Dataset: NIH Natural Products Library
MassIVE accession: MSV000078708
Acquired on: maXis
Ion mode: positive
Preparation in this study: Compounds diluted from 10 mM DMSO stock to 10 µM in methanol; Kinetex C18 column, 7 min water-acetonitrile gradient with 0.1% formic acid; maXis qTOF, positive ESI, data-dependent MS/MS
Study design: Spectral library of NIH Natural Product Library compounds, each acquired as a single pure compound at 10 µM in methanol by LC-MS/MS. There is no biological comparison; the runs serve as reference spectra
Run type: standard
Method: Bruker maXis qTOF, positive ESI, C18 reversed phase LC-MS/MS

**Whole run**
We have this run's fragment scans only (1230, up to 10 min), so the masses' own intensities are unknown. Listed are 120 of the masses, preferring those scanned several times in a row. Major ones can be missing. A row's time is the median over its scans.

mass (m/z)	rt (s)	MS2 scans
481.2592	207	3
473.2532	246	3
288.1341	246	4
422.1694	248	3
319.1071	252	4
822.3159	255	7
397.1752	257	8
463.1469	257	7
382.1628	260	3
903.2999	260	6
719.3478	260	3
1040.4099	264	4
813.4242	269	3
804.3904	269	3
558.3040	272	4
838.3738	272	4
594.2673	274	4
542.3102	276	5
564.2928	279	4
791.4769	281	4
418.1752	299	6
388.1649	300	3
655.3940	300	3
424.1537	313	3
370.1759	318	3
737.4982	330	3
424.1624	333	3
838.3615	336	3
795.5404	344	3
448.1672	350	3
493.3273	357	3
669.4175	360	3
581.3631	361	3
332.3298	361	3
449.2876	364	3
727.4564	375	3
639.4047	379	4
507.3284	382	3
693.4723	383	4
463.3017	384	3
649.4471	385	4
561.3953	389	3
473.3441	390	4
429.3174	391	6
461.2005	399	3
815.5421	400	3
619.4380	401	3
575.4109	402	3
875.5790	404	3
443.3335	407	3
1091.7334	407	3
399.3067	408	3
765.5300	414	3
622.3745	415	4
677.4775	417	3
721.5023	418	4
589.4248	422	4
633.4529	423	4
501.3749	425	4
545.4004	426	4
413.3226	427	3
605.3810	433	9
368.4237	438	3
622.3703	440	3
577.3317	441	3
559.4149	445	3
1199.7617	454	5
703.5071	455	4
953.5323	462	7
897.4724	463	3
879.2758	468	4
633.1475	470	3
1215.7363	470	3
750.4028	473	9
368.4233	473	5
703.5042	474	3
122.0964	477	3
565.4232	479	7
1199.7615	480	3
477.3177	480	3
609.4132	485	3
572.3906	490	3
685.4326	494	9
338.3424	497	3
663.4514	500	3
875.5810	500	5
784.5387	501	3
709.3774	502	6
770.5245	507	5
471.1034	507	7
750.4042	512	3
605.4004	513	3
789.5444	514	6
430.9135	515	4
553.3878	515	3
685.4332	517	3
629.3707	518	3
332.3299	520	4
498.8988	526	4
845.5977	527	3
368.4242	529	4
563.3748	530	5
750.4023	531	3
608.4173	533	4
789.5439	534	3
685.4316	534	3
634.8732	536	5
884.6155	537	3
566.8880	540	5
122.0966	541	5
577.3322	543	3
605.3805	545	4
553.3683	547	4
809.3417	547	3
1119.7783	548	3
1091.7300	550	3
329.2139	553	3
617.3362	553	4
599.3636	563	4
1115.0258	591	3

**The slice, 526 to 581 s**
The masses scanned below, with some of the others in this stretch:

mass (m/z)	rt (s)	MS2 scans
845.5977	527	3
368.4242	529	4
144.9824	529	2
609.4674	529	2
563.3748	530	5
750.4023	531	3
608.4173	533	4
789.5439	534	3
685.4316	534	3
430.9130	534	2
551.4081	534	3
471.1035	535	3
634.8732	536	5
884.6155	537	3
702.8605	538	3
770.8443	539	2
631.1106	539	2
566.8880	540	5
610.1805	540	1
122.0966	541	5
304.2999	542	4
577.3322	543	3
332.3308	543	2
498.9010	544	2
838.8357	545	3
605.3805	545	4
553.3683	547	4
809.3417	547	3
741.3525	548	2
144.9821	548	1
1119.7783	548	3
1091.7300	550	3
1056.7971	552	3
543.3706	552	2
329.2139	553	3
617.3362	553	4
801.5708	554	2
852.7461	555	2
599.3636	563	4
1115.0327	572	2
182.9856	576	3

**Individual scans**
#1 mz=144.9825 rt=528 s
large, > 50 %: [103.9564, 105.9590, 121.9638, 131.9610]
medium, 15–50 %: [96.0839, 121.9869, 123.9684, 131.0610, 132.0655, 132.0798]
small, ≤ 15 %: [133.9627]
Reads as inorganic or metal-containing ion. (p = 0.80)

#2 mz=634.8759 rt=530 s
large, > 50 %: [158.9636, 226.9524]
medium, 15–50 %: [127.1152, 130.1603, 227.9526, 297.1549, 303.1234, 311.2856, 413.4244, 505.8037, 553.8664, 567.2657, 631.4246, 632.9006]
Low-mass fragments fit 130.1603 C8H20N+.

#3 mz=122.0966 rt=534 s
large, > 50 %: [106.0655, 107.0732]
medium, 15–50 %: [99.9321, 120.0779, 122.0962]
Tentatively N,N-Dimethylaniline, CN(C)c1ccccc1 (C8H11N, [M+H]+). (p = 0.58).
Ranked candidates for C8H11N [M+H]+: 0.58 N,N-Dimethylaniline, CN(C)c1ccccc1 | 0.05 2,4,6-Trimethylpyridine, Cc1cc(C)nc(C)c1 | 0.37 other
Peaks: 106.0655: C7H8N+ (CH4 lost) | 122.0962: precursor

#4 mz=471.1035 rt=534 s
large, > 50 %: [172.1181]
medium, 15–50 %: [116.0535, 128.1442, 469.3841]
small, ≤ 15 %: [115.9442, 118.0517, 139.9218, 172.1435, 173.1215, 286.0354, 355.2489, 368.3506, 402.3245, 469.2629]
Low-mass fragments fit 128.1442 C8H18N+.

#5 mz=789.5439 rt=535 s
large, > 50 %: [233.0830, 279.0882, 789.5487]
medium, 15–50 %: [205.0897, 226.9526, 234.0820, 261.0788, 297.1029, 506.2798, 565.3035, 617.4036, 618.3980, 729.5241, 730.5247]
Mass differences fit C2H4O2 to 729.5241.

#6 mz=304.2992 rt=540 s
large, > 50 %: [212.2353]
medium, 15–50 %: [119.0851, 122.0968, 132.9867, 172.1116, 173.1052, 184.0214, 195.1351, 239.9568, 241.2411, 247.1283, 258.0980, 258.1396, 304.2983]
Best ion formula, uncertain: C21H38N+. Some main peaks are unassigned, so the spectrum may be mixed.

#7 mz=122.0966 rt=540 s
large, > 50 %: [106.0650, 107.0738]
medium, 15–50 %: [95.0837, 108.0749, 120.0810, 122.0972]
Tentatively N,N-Dimethylaniline, CN(C)c1ccccc1 (C8H11N, [M+H]+). (p = 0.59). Likely class: Pyridines and derivatives.
Ranked candidates for C8H11N [M+H]+: 0.59 N,N-Dimethylaniline, CN(C)c1ccccc1 | 0.05 2,4,6-Trimethylpyridine, Cc1cc(C)nc(C)c1 | 0.36 other
Peaks: 106.0650: C7H8N+ (CH4 lost) | 122.0972: precursor

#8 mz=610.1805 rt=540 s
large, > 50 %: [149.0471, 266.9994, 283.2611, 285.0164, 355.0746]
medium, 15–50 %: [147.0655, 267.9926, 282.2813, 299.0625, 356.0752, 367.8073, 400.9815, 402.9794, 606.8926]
Best ion formula, uncertain: C27H32NO15+. This scan alone may not settle the call. (p = 0.56).
Peaks: 147.0655: C6H11O4+ | 266.9994: C7H7O11+ | 267.9926: C6H6NO11+ | 299.0625: C9H15O11+ | 356.0752: C18H14NO7+ | 402.9794: C13H7O15+

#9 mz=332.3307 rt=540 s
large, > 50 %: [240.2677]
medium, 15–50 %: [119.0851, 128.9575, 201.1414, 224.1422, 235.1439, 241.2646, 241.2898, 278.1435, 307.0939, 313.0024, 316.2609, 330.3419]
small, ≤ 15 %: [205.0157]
Tentatively Benzyl-dimethyl-tetradecylammonium, CCCCCCCCCCCCCC[N+](C)(C)Cc1ccccc1 or a related isomer (C23H42N, [M]+). Some main peaks are unassigned, so the spectrum may be mixed.

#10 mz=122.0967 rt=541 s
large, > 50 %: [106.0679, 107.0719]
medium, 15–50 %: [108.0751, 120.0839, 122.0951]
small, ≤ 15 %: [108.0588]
Ion formula C8H12N+; adduct and structure open. This scan alone may not settle the call.

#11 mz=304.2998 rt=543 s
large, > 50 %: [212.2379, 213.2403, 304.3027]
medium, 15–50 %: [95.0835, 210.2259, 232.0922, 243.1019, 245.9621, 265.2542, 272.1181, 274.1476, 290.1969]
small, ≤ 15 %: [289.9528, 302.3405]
Best ion formula, uncertain: C21H38N+. Some main peaks are unassigned, so the spectrum may be mixed.

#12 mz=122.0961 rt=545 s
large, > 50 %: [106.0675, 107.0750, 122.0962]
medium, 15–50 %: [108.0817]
Tentatively N,N-Dimethylaniline, CN(C)c1ccccc1 (C8H11N, [M+H]+). (p = 0.59). Likely class: Pyridines and derivatives.
Ranked candidates for C8H11N [M+H]+: 0.59 N,N-Dimethylaniline, CN(C)c1ccccc1 | 0.05 2,4,6-Trimethylpyridine, Cc1cc(C)nc(C)c1 | 0.36 other
Peaks: 108.0817: C7H10N+ (CH2 lost) | 122.0962: precursor

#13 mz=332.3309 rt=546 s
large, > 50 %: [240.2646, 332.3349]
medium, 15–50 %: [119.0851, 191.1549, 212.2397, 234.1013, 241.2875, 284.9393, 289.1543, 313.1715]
Best ion formula, uncertain: C23H42N+.

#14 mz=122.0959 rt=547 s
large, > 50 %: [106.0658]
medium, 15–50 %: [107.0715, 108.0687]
Tentatively N,N-Dimethylaniline, CN(C)c1ccccc1 (C8H11N, [M+H]+). (p = 0.66).
Ranked candidates for C8H11N [M+H]+: 0.66 N,N-Dimethylaniline, CN(C)c1ccccc1 | 0.34 other
Peaks: 106.0658: C7H8N+ (CH4 lost)

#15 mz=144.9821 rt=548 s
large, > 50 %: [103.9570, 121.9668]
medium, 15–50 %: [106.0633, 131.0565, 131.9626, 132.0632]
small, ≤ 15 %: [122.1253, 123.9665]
Reads as iron adduct ion (FeC3H7NO2+). (p = 0.95)

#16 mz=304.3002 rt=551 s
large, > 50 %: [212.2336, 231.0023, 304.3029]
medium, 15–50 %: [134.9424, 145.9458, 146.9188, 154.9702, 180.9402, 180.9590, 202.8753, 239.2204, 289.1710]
Best ion formula, uncertain: C21H38N+. Some main peaks are unassigned, so the spectrum may be mixed.

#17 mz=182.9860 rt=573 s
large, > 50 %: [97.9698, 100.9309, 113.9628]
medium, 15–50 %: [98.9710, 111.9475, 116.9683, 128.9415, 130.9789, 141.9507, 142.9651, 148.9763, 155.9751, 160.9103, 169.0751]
Reads as inorganic or metal-containing ion. This scan alone may not settle the call. (p = 0.62)

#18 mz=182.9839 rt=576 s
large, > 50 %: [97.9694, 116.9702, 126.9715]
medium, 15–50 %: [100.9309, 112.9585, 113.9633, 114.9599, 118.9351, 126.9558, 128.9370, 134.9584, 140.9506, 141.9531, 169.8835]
Reads as inorganic or metal-containing ion. This scan alone may not settle the call. (p = 0.75)

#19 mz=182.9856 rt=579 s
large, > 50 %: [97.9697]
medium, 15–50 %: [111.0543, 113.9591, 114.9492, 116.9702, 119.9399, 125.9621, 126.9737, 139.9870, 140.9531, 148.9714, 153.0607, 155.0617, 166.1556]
Reads as inorganic or metal-containing ion. This scan alone may not settle the call. (p = 0.70)

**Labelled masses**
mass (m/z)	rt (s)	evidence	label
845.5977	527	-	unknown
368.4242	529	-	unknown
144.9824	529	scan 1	probably an inorganic or metal-containing ion
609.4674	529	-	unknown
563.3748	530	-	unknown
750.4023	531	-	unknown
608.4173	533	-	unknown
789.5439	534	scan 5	unknown
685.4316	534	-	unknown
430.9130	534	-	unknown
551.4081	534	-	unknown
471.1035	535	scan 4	unknown
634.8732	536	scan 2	unknown
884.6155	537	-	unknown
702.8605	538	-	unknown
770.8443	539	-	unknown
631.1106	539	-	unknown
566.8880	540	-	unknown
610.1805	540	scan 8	tentatively C27H32NO15+
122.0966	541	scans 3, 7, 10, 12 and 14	tentatively N,N-Dimethylaniline, C8H11N [M+H]+, usually a lab contaminant
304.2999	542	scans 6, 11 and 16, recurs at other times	tentatively C21H38N+ (the spectrum may be mixed) (perhaps background, or a peak's tail)
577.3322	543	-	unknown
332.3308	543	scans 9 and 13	tentatively Benzyl-dimethyl-tetradecylammonium or an isomer, C23H42N [M]+ (the spectrum may be mixed), usually a lab contaminant
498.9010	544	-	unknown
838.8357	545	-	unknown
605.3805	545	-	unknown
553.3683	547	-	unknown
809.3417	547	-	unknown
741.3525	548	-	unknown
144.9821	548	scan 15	probably an iron adduct ion
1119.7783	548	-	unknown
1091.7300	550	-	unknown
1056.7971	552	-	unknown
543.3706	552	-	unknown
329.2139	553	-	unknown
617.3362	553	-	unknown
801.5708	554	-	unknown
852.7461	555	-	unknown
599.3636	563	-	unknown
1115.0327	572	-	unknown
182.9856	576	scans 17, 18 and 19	probably an inorganic or metal-containing ion